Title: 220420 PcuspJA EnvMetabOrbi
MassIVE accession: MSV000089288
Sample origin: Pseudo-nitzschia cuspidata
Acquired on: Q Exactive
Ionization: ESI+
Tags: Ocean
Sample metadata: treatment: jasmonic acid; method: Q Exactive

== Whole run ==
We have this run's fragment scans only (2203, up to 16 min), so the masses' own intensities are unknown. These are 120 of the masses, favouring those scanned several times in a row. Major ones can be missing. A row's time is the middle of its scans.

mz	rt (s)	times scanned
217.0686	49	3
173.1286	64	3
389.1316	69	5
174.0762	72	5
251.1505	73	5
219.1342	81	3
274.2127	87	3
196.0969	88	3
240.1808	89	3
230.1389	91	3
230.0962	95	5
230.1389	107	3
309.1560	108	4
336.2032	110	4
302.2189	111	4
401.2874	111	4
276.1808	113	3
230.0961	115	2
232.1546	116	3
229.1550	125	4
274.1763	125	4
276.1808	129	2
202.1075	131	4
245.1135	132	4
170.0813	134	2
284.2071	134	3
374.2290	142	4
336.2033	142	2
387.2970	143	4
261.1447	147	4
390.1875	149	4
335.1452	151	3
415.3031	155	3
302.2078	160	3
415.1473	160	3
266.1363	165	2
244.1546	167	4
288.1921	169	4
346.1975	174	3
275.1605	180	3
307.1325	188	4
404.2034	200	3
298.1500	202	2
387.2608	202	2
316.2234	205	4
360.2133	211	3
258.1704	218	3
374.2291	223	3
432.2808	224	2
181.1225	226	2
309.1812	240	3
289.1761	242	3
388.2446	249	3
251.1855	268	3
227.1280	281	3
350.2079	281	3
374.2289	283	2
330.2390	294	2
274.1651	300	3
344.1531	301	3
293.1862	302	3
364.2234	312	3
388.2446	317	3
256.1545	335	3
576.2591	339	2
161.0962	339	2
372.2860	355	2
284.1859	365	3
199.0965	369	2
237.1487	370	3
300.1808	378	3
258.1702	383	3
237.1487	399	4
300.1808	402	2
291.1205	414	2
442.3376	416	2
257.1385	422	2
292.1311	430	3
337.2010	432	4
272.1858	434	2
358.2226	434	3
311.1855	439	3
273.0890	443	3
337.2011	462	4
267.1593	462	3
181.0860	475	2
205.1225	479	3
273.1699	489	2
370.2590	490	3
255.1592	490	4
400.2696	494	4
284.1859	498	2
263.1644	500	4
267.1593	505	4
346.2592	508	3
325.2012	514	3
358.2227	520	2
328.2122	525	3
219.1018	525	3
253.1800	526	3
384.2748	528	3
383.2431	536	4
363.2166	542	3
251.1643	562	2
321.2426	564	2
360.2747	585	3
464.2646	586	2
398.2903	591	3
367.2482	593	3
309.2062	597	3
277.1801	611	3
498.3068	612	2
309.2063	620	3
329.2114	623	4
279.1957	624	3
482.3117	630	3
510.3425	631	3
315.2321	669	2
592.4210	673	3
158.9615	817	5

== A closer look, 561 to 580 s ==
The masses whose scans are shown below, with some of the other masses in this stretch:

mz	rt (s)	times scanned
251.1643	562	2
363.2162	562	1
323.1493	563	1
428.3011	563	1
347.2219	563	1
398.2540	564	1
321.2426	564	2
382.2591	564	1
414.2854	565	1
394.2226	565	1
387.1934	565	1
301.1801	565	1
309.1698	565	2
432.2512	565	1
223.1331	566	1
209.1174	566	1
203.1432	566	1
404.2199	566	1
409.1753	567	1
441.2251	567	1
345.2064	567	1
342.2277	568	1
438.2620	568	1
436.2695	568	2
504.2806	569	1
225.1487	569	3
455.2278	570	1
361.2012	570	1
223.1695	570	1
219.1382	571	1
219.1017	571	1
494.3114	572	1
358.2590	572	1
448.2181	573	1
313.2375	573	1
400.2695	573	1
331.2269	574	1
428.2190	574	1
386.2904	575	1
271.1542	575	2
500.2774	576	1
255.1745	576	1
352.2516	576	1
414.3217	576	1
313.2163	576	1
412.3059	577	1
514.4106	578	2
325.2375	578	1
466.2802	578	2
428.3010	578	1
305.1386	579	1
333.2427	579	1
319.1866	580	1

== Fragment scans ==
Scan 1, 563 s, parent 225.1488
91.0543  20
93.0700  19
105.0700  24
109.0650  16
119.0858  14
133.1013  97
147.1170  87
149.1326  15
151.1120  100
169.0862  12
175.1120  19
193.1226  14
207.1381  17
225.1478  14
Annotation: Likely formula C13H20O3 ([M+H]+, ion C13H21O3+). Confidence 0.96.
Ranked candidates for C13H20O3 [M+H]+:
- Methyl jasmonate, CCC=CCC1C(=O)CCC1CC(=O)OC: 0.22
- not listed: 0.78
Fragment ions:
- 91.0543: C7H7+ loss of C6H14O3
- 93.0700: C7H9+ loss of C6H12O3
- 105.0700: C8H9+ loss of C5H12O3
- 109.0650: C7H9O+ loss of C6H12O2
- 119.0858: C9H11+ loss of C4H10O3
- 147.1170: C11H15+ loss of C2H6O3
- 149.1326: C11H17+ loss of C2H4O3
- 151.1120: C10H15O+ loss of C3H6O2
- 169.0862: C9H13O3+ loss of C4H8
- 175.1120: C12H15O+
- 193.1226: C12H17O2+ loss of CH4O
- 207.1381: C13H19O2+ loss of H2O
- 225.1478: C13H21O3+ (precursor)

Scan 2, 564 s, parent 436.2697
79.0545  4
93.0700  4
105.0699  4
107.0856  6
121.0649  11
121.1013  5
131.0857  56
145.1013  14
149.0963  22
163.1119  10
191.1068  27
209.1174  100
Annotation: The ion is C24H38NO6+. Confidence 0.99.
Fragment ions:
- 79.0545: C6H7+
- 93.0700: C7H9+
- 105.0699: C8H9+
- 107.0856: C8H11+
- 121.0649: C8H9O+
- 131.0857: C10H11+
- 145.1013: C11H13+
- 149.0963: C10H13O+
- 163.1119: C11H15O+
- 191.1068: C12H15O2+
- 209.1174: C12H17O3+

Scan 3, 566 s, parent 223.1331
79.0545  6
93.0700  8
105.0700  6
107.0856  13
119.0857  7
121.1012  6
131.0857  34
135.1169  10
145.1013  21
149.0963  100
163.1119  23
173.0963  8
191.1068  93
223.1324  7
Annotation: Level 3: related to the [M+H]+ ion of Methyl jasmonate, CCC=CCC1C(=O)CCC1CC(=O)OC, with -H2 (-2.0157 Da). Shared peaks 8, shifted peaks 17. Likely C13H18O3, observed as [M+H]+. Likely change: two fewer hydrogens (one more ring or double bond). The scaffold is a hypothesis.
Fragment ions:
- 79.0545: C6H7+ loss of C7H12O3
- 93.0700: C7H9+ loss of C6H10O3
- 105.0700: C8H9+ loss of C5H10O3
- 107.0856: C8H11+ loss of C5H8O3
- 119.0857: C9H11+ loss of C4H8O3
- 131.0857: C10H11+ loss of C3H8O3
- 145.1013: C11H13+ loss of C2H6O3
- 149.0963: C10H13O+ loss of C3H6O2
- 163.1119: C11H15O+ loss of C2H4O2
- 173.0963: C12H13O+
- 191.1068: C12H15O2+ loss of CH4O
- 223.1324: C13H19O3+ (precursor)

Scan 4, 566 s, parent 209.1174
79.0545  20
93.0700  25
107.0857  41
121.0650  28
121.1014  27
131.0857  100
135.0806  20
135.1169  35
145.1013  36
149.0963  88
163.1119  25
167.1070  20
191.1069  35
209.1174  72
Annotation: The ion is C12H17O3+. Confidence 1.00.
Fragment ions:
- 79.0545: C6H7+ loss of C6H10O3
- 93.0700: C7H9+ loss of C5H8O3
- 107.0857: C8H11+ loss of C4H6O3
- 121.0650: C8H9O+ loss of C4H8O2
- 131.0857: C10H11+ loss of C2H6O3
- 135.0806: C9H11O+ loss of C3H6O2
- 135.1169: C10H15+ loss of C2H2O3
- 145.1013: C11H13+ loss of CH2O2 + H2O
- 149.0963: C10H13O+ loss of C2H4O2
- 163.1119: C11H15O+ loss of CH2O2
- 167.1070: C10H15O2+ loss of C2H2O
- 191.1069: C12H15O2+ loss of H2O
- 209.1174: C12H17O3+ (precursor)

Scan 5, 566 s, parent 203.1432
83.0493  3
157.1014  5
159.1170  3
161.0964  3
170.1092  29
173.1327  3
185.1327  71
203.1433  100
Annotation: The ion is C14H19O+. Confidence 1.00.
Fragment ions:
- 83.0493: C5H7O+ loss of C9H12
- 157.1014: C12H13+ loss of C2H6O
- 159.1170: C12H15+ loss of C2H4O
- 161.0964: C11H13O+ loss of C3H6
- 170.1092: C13H14+•
- 173.1327: C13H17+ loss of CH2O
- 185.1327: C14H17+ loss of H2O
- 203.1433: C14H19O+ (precursor)

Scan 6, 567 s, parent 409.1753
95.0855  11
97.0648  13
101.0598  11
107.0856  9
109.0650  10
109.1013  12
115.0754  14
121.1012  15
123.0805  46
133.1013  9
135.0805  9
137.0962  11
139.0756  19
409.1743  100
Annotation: By mass alone: 139.0756 C8H11O2+, 137.0962 C9H13O+, 135.0805 C9H11O+, 115.0754 C6H11O2+, 109.1013 C8H13+, 109.0650 C7H9O+, 107.0856 C8H11+, 101.0598 C5H9O2+, 97.0648 C6H9O+, 95.0855 C7H11+. Ranked ion formulas (unconfirmed): C23H25N2O5+ 0.14.

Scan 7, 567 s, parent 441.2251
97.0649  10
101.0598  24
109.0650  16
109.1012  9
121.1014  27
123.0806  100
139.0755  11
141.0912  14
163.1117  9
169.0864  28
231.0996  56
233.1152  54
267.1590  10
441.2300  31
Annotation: Likely formula C24H34O6 ([M+Na]+, ion C24H34NaO6+). Confidence 0.71.
Fragment ions:
- 97.0649: C6H9O+
- 101.0598: C5H9O2+
- 109.0650: C7H9O+
- 109.1012: C8H13+
- 139.0755: C8H11O2+
- 141.0912: C8H13O2+
- 163.1117: C11H15O+
- 169.0864: C9H13O3+
- 231.0996: C12H16NaO3+
- 233.1152: C12H18NaO3+
- 267.1590: C15H23O4+ loss of C9H11NaO2
- 441.2300: C24H34NaO6+ (precursor)

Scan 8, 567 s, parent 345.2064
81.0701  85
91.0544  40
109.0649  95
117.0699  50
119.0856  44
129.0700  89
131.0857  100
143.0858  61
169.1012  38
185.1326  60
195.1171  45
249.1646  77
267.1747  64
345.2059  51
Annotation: The ion is C21H29O4+. Confidence 1.00.
Fragment ions:
- 81.0701: C6H9+
- 91.0544: C7H7+
- 109.0649: C7H9O+
- 117.0699: C9H9+
- 119.0856: C9H11+
- 129.0700: C10H9+
- 131.0857: C10H11+
- 143.0858: C11H11+
- 169.1012: C13H13+ loss of C8H16O4
- 185.1326: C14H17+ loss of C7H12O4
- 195.1171: C15H15+ loss of C6H14O4
- 249.1646: C19H21+
- 267.1747: C19H23O+ loss of C2H6O3
- 345.2059: C21H29O4+ (precursor)

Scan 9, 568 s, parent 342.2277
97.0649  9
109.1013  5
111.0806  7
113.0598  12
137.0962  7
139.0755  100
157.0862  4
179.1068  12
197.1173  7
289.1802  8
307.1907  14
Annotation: The ion is C18H32NO5+. Confidence 1.00.
Fragment ions:
- 97.0649: C6H9O+
- 109.1013: C8H13+
- 111.0806: C7H11O+
- 113.0598: C6H9O2+
- 137.0962: C9H13O+
- 139.0755: C8H11O2+
- 157.0862: C8H13O3+ loss of C10H19NO2
- 179.1068: C11H15O2+ loss of C7H17NO3
- 197.1173: C11H17O3+ loss of C7H15NO2
- 289.1802: C18H25O3+ loss of 2 H2O + NH3
- 307.1907: C18H27O4+ loss of H2O + NH3

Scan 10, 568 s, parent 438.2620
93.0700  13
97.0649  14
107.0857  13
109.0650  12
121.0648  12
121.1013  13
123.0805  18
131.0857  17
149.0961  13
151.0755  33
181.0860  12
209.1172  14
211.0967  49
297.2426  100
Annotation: Level 3: LPE 15:1 | C20H40NO7P | [M+H]+.
Fragment ions:
- 93.0700: C7H9+
- 97.0649: C6H9O+
- 107.0857: C8H11+
- 109.0650: C7H9O+
- 121.0648: C8H9O+
- 131.0857: C10H11+
- 149.0961: C10H13O+
- 151.0755: C9H11O2+
- 181.0860: C10H13O3+
- 209.1172: C12H17O3+
- 211.0967: C11H15O4+
- 297.2426: C18H33O3+ loss of C2H8NO4P

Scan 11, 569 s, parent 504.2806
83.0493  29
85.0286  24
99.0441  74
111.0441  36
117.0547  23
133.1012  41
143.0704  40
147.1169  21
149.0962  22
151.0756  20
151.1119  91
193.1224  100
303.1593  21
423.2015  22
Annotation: Likely formula C24H38O10 ([M+NH4]+, ion C24H42NO10+). Confidence 0.97.
Fragment ions:
- 83.0493: C5H7O+
- 85.0286: C4H5O2+
- 99.0441: C5H7O2+
- 111.0441: C6H7O2+
- 117.0547: C5H9O3+
- 143.0704: C7H11O3+
- 147.1169: C11H15+
- 149.0962: C10H13O+
- 151.0756: C9H11O2+
- 151.1119: C10H15O+
- 193.1224: C12H17O2+
- 423.2015: C22H31O8+

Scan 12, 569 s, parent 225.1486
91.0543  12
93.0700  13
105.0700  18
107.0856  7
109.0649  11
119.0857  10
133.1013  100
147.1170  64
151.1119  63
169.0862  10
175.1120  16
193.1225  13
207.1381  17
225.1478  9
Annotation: Likely formula C13H20O3 ([M+H]+, ion C13H21O3+). Confidence 0.96.
Ranked candidates for C13H20O3 [M+H]+:
- Methyl jasmonate, CCC=CCC1C(=O)CCC1CC(=O)OC: 0.22
- not listed: 0.78
Fragment ions:
- 91.0543: C7H7+ loss of C6H14O3
- 93.0700: C7H9+ loss of C6H12O3
- 105.0700: C8H9+ loss of C5H12O3
- 107.0856: C8H11+ loss of C5H10O3
- 109.0649: C7H9O+ loss of C6H12O2
- 119.0857: C9H11+ loss of C4H10O3
- 147.1170: C11H15+ loss of C2H6O3
- 151.1119: C10H15O+ loss of C3H6O2
- 169.0862: C9H13O3+ loss of C4H8
- 175.1120: C12H15O+
- 193.1225: C12H17O2+ loss of CH4O
- 207.1381: C13H19O2+ loss of H2O
- 225.1478: C13H21O3+ (precursor)

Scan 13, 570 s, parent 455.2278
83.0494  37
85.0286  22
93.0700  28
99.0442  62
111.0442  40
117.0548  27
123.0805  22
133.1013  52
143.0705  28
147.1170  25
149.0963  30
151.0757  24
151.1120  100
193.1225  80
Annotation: Best ion formula, uncertain: C23H35O9+. Confidence 0.82.
Fragment ions:
- 83.0494: C5H7O+
- 85.0286: C4H5O2+
- 93.0700: C7H9+
- 99.0442: C5H7O2+
- 111.0442: C6H7O2+
- 117.0548: C5H9O3+
- 143.0705: C7H11O3+
- 147.1170: C11H15+
- 149.0963: C10H13O+
- 151.0757: C9H11O2+
- 151.1120: C10H15O+
- 193.1225: C12H17O2+

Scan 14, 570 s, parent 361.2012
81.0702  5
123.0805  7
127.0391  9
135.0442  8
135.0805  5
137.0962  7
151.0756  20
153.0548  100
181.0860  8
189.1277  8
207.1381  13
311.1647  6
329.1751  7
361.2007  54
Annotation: The ion is C21H29O5+. Confidence 1.00.
Fragment ions:
- 81.0702: C6H9+
- 127.0391: C6H7O3+
- 135.0442: C8H7O2+
- 135.0805: C9H11O+
- 137.0962: C9H13O+
- 151.0756: C9H11O2+
- 153.0548: C8H9O3+
- 181.0860: C10H13O3+ loss of C11H16O2
- 189.1277: C13H17O+ loss of C8H12O4
- 207.1381: C13H19O2+ loss of C8H10O3
- 311.1647: C20H23O3+
- 329.1751: C20H25O4+ loss of CH4O
- 361.2007: C21H29O5+ (precursor)

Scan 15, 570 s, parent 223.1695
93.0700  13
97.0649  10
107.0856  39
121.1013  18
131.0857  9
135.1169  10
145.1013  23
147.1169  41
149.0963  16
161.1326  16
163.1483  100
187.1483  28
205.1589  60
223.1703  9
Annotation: The ion is C14H23O2+. Confidence 1.00.
Fragment ions:
- 93.0700: C7H9+ loss of C7H14O2
- 97.0649: C6H9O+ loss of C8H14O
- 107.0856: C8H11+ loss of C6H12O2
- 135.1169: C10H15+ loss of C4H8O2
- 145.1013: C11H13+
- 147.1169: C11H15+ loss of C3H8O2
- 149.0963: C10H13O+ loss of C4H10O
- 161.1326: C12H17+ loss of C2H6O2
- 163.1483: C12H19+ loss of C2H4O2
- 187.1483: C14H19+ loss of 2 H2O
- 205.1589: C14H21O+ loss of H2O
- 223.1703: C14H23O2+ (precursor)

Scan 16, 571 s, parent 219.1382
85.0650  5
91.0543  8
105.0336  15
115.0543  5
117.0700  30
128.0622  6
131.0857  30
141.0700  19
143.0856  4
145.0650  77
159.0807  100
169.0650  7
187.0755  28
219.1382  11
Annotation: The ion is C14H19O2+. Confidence 1.00.
Fragment ions:
- 85.0650: C5H9O+ loss of C9H10O
- 91.0543: C7H7+ loss of C7H12O2
- 105.0336: C7H5O+ loss of C7H14O
- 115.0543: C9H7+ loss of C5H12O2
- 117.0700: C9H9+ loss of C5H10O2
- 131.0857: C10H11+ loss of C4H8O2
- 141.0700: C11H9+
- 143.0856: C11H11+ loss of C3H8O2
- 145.0650: C10H9O+ loss of C4H10O
- 159.0807: C11H11O+ loss of C3H8O
- 219.1382: C14H19O2+ (precursor)

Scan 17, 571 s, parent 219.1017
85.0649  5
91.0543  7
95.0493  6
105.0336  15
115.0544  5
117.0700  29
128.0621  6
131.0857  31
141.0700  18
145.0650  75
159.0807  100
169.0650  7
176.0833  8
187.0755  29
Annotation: The ion is C13H15O3+. Confidence 1.00.
Fragment ions:
- 85.0649: C5H9O+ loss of C8H6O2
- 91.0543: C7H7+ loss of C6H8O3
- 95.0493: C6H7O+ loss of C7H8O2
- 105.0336: C7H5O+ loss of C6H10O2
- 115.0544: C9H7+ loss of C4H8O3
- 117.0700: C9H9+ loss of C4H6O3
- 131.0857: C10H11+ loss of C3H4O3
- 141.0700: C11H9+ loss of C2H6O3
- 145.0650: C10H9O+ loss of C3H6O2
- 159.0807: C11H11O+ loss of C2H4O2
- 169.0650: C12H9O+
- 187.0755: C12H11O2+ loss of CH4O

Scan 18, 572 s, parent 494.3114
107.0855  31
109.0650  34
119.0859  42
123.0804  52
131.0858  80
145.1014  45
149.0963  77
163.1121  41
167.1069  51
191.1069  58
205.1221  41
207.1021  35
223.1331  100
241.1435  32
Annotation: Best ion formula, uncertain: C27H44NO7+. Confidence 0.88.
Fragment ions:
- 107.0855: C8H11+
- 109.0650: C7H9O+
- 119.0859: C9H11+
- 131.0858: C10H11+
- 145.1014: C11H13+
- 149.0963: C10H13O+
- 163.1121: C11H15O+
- 167.1069: C10H15O2+
- 191.1069: C12H15O2+
- 205.1221: C13H17O2+
- 207.1021: C12H15O3+
- 223.1331: C13H19O3+
- 241.1435: C13H21O4+

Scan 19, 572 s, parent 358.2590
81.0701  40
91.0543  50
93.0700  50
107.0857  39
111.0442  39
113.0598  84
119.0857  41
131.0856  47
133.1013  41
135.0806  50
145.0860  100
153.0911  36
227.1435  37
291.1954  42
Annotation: Best ion formula, uncertain: C19H36NO5+. Confidence 0.80.
Fragment ions:
- 81.0701: C6H9+
- 91.0543: C7H7+
- 93.0700: C7H9+
- 107.0857: C8H11+
- 111.0442: C6H7O2+
- 113.0598: C6H9O2+
- 119.0857: C9H11+
- 131.0856: C10H11+
- 135.0806: C9H11O+
- 145.0860: C7H13O3+
- 153.0911: C9H13O2+
- 227.1435: C16H19O+
- 291.1954: C18H27O3+

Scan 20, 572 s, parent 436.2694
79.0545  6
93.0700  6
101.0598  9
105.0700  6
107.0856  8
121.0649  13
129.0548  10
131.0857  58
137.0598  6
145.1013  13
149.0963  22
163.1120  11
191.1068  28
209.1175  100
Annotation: Comes out with scan 7, and together they fit one molecule, C24H34O6, as [M+Na]+ there and [M+NH4]+ here. That would make the ion C24H38NO6+.
Fragment ions:
- 79.0545: C6H7+
- 93.0700: C7H9+
- 101.0598: C5H9O2+
- 105.0700: C8H9+
- 107.0856: C8H11+
- 121.0649: C8H9O+
- 129.0548: C6H9O3+
- 131.0857: C10H11+
- 137.0598: C8H9O2+
- 145.1013: C11H13+
- 149.0963: C10H13O+
- 163.1120: C11H15O+
- 191.1068: C12H15O2+
- 209.1175: C12H17O3+

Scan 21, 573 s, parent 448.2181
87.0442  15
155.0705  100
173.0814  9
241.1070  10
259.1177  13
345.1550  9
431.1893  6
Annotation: Tentatively CC1CC(=O)OC(C)CC(=O)OC(C)CC(=O)OC(C)CC(=O)OC(C)CC(=O)O1 (C20H30O10, [M+NH4]+). Confidence 0.62.
Ranked candidates for C20H30O10 [M+NH4]+:
- CC1CC(=O)OC(C)CC(=O)OC(C)CC(=O)OC(C)CC(=O)OC(C)CC(=O)O1: 0.62
- CCC1OC(=O)C(CC)OC(=O)C(CC)OC(=O)C(CC)OC(=O)C(CC)OC1=O: 0.03
- not listed: 0.35
Fragment ions:
- 87.0442: C4H7O2+
- 155.0705: C8H11O3+
- 173.0814: C8H13O4+
- 241.1070: C12H17O5+
- 259.1177: C12H19O6+ loss of C8H15NO4
- 345.1550: C16H25O8+ loss of C4H9NO2

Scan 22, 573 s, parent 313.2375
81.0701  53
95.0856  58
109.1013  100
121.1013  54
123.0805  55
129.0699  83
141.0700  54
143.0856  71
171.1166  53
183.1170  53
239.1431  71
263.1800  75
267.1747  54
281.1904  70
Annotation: Best ion formula, uncertain: C18H33O4+. Confidence 0.76.
Fragment ions:
- 81.0701: C6H9+
- 95.0856: C7H11+
- 109.1013: C8H13+
- 129.0699: C10H9+
- 141.0700: C11H9+
- 143.0856: C11H11+
- 171.1166: C13H15+

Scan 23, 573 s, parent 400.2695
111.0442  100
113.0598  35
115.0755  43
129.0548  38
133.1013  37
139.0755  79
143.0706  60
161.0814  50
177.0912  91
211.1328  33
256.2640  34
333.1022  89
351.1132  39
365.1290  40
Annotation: The ion is C21H38NO6+. Confidence 0.95.
Fragment ions:
- 111.0442: C6H7O2+
- 113.0598: C6H9O2+
- 115.0755: C6H11O2+
- 129.0548: C6H9O3+
- 139.0755: C8H11O2+
- 143.0706: C7H11O3+
- 161.0814: C7H13O4+
- 177.0912: C11H13O2+
- 211.1328: C12H19O3+ loss of C9H19NO3
- 256.2640: C16H34NO+ loss of C5H4O5

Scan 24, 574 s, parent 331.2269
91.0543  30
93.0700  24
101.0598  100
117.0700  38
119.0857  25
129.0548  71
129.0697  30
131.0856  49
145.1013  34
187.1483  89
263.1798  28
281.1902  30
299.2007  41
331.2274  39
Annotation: The ion is C21H31O3+. Confidence 1.00.
Fragment ions:
- 91.0543: C7H7+
- 93.0700: C7H9+
- 101.0598: C5H9O2+
- 117.0700: C9H9+
- 119.0857: C9H11+
- 129.0548: C6H9O3+
- 129.0697: C10H9+
- 131.0856: C10H11+
- 145.1013: C11H13+ loss of C10H18O3
- 187.1483: C14H19+ loss of C7H12O3
- 263.1798: C20H23+
- 281.1902: C20H25O+
- 299.2007: C20H27O2+ loss of CH4O
- 331.2274: C21H31O3+ (precursor)

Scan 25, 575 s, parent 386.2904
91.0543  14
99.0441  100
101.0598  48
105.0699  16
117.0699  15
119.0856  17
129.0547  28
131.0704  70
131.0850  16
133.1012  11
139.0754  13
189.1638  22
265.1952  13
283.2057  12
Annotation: Likely formula C21H36O5 ([M+NH4]+, ion C21H40NO5+). Confidence 0.94.
Fragment ions:
- 91.0543: C7H7+
- 99.0441: C5H7O2+
- 101.0598: C5H9O2+
- 105.0699: C8H9+
- 117.0699: C9H9+
- 119.0856: C9H11+
- 129.0547: C6H9O3+
- 131.0704: C6H11O3+
- 131.0850: C10H11+
- 139.0754: C8H11O2+
- 189.1638: C14H21+
- 283.2057: C20H27O+

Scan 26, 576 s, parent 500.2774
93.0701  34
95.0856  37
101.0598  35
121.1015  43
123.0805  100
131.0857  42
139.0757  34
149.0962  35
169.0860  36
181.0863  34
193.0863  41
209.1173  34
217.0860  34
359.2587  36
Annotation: lysophosphatidylethanolamine; LPE 20:5; C25H42NO7P; [M+H]+.
Fragment ions:
- 93.0701: C7H9+
- 95.0856: C7H11+
- 101.0598: C5H9O2+
- 131.0857: C10H11+
- 139.0757: C8H11O2+
- 149.0962: C10H13O+
- 169.0860: C9H13O3+
- 181.0863: C10H13O3+
- 193.0863: C11H13O3+
- 209.1173: C12H17O3+
- 217.0860: C13H13O3+
- 359.2587: C23H35O3+ loss of C2H8NO4P

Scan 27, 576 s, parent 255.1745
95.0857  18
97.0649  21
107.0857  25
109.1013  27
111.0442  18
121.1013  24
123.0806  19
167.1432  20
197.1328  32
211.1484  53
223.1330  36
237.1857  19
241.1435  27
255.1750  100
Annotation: The ion is C18H23O+. Confidence 1.00.
Fragment ions:
- 95.0857: C7H11+ loss of C11H12O
- 97.0649: C6H9O+ loss of C12H14
- 107.0857: C8H11+ loss of C10H12O
- 109.1013: C8H13+ loss of C10H10O
- 167.1432: C11H19O+ loss of C7H4
- 197.1328: C15H17+ loss of C3H6O
- 211.1484: C16H19+ loss of C2H4O
- 255.1750: C18H23O+ (precursor)

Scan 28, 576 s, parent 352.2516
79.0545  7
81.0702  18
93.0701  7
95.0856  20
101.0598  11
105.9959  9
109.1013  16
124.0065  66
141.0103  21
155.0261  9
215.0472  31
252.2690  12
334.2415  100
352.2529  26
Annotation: Likely formula C17H37NO4S ([M+H]+, ion C17H38NO4S+). Confidence 0.93. Likely class: Organic sulfonic acids and derivatives.
Fragment ions:
- 79.0545: C6H7+
- 81.0702: C6H9+
- 93.0701: C7H9+
- 95.0856: C7H11+
- 101.0598: C5H9O2+
- 105.9959: C2H4NO2S+
- 109.1013: C8H13+
- 124.0065: C2H6NO3S+
- 252.2690: C17H34N+
- 334.2415: C17H36NO3S+ loss of H2O
- 352.2529: C17H38NO4S+ (precursor)

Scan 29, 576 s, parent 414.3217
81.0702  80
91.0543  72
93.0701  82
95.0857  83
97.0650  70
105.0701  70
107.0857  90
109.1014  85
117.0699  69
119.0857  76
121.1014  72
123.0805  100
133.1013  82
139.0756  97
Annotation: Best ion formula, uncertain: C23H44NO5+. Confidence 0.85.
Fragment ions:
- 81.0702: C6H9+
- 91.0543: C7H7+
- 93.0701: C7H9+
- 95.0857: C7H11+
- 97.0650: C6H9O+
- 105.0701: C8H9+
- 107.0857: C8H11+
- 109.1014: C8H13+
- 117.0699: C9H9+
- 119.0857: C9H11+
- 139.0756: C8H11O2+

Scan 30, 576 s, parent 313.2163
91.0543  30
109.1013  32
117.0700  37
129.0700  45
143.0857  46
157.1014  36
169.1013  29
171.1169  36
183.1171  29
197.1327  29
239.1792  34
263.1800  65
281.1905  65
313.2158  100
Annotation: The ion is C21H29O2+. Confidence 1.00.
Fragment ions:
- 91.0543: C7H7+
- 109.1013: C8H13+
- 117.0700: C9H9+ loss of C12H20O2
- 129.0700: C10H9+ loss of C11H20O2
- 143.0857: C11H11+ loss of C10H18O2
- 157.1014: C12H13+ loss of C9H16O2
- 169.1013: C13H13+ loss of C8H16O2
- 171.1169: C13H15+ loss of C8H14O2
- 183.1171: C14H15+ loss of C7H14O2
- 197.1327: C15H17+ loss of C6H12O2
- 239.1792: C18H23+ loss of C3H6O2
- 263.1800: C20H23+
- 281.1905: C20H25O+ loss of CH4O
- 313.2158: C21H29O2+ (precursor)

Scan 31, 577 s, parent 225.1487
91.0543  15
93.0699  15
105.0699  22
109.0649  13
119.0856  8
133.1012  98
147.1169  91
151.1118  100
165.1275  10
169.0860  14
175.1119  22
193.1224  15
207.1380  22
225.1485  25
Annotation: Likely formula C13H20O3 ([M+H]+, ion C13H21O3+). Confidence 0.96.
Ranked candidates for C13H20O3 [M+H]+:
- Methyl jasmonate, CCC=CCC1C(=O)CCC1CC(=O)OC: 0.22
- not listed: 0.78
Fragment ions:
- 91.0543: C7H7+ loss of C6H14O3
- 93.0699: C7H9+ loss of C6H12O3
- 105.0699: C8H9+ loss of C5H12O3
- 109.0649: C7H9O+ loss of C6H12O2
- 119.0856: C9H11+ loss of C4H10O3
- 147.1169: C11H15+ loss of C2H6O3
- 151.1118: C10H15O+ loss of C3H6O2
- 165.1275: C11H17O+ loss of C2H4O2
- 169.0860: C9H13O3+ loss of C4H8
- 175.1119: C12H15O+
- 193.1224: C12H17O2+ loss of CH4O
- 207.1380: C13H19O2+ loss of H2O
- 225.1485: C13H21O3+ (precursor)

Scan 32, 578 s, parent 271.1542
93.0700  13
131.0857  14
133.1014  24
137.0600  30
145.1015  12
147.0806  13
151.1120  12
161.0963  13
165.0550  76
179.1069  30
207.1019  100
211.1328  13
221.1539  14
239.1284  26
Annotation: Likely formula C14H22O5 ([M+H]+, ion C14H23O5+). Confidence 0.96.
Fragment ions:
- 93.0700: C7H9+ loss of C7H14O5
- 131.0857: C10H11+
- 137.0600: C8H9O2+ loss of C6H14O3
- 145.1015: C11H13+
- 147.0806: C10H11O+
- 151.1120: C10H15O+ loss of C4H8O4
- 161.0963: C11H13O+
- 179.1069: C11H15O2+ loss of C3H8O3
- 207.1019: C12H15O3+
- 211.1328: C12H19O3+ loss of C2H4O2
- 239.1284: C13H19O4+ loss of CH4O

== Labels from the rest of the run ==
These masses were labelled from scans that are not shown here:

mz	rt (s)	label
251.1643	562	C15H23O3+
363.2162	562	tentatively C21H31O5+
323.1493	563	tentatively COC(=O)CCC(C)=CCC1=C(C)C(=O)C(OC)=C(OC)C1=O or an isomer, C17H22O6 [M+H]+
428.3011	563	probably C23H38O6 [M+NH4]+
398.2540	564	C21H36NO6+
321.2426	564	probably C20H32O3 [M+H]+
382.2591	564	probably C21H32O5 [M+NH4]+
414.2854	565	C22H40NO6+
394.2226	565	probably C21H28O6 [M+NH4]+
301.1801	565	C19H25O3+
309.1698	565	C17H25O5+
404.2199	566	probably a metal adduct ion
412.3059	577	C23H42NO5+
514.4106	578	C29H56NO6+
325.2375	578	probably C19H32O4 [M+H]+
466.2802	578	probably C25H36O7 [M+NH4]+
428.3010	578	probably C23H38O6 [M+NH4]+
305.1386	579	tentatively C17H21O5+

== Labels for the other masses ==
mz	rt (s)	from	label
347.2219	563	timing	probably [M+H-H2O]+ of the molecule that gives 382.2591 (C21H32O5)
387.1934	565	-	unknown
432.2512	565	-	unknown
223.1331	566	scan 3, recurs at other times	probably C13H18O3 [M+H]+ (perhaps background, or a peak's tail)
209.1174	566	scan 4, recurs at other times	C12H17O3+ (perhaps background, or a peak's tail)
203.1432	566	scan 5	C14H19O+
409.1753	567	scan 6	unknown
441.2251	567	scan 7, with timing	probably [M+Na]+ of the molecule that gives 436.2695 (C24H34O6)
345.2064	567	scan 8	C21H29O4+
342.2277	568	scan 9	C18H32NO5+
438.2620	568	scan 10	LPE 15:1, C20H40NO7P [M+H]+
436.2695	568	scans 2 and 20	probably C24H34O6 [M+NH4]+
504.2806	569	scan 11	probably C24H38O10 [M+NH4]+
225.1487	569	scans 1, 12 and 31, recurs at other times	probably C13H20O3 [M+H]+ (perhaps background, or a peak's tail)
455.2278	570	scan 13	tentatively C23H35O9+
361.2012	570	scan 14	C21H29O5+
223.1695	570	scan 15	C14H23O2+
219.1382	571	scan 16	C14H19O2+
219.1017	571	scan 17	C13H15O3+
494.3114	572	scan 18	tentatively C27H44NO7+
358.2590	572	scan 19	tentatively C19H36NO5+
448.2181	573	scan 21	tentatively CC1CC(=O)OC(C)CC(=O)OC(C)CC(=O)OC(C)CC(=O)OC(C)CC(=O)O1, C20H30O10 [M+NH4]+, usually a lab contaminant
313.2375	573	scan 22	tentatively C18H33O4+
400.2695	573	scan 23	C21H38NO6+
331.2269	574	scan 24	C21H31O3+
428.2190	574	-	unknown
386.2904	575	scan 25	probably C21H36O5 [M+NH4]+
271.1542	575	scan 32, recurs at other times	probably C14H22O5 [M+H]+ (perhaps background, or a peak's tail)
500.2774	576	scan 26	LPE 20:5, C25H42NO7P [M+H]+
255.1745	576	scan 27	C18H23O+
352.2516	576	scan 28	probably C17H37NO4S [M+H]+
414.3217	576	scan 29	tentatively C23H44NO5+
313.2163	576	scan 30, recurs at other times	C21H29O2+ (perhaps background, or a peak's tail)
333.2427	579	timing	probably [M+H-2H2O]+ of the molecule that gives 386.2904 (C21H36O5)
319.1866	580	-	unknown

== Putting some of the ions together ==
- At 564 s, 2 masses probably come from one molecule, C21H32O5: 382.2591 [M+NH4]+ and 347.2219 [M+H-H2O]+.
- At 568 s, 2 masses probably come from one molecule, C24H34O6: 436.2695 [M+NH4]+ and 441.2251 [M+Na]+.
- At 575 s, 2 masses probably come from one molecule, C21H36O5: 386.2904 [M+NH4]+ and 333.2427 [M+H-2H2O]+.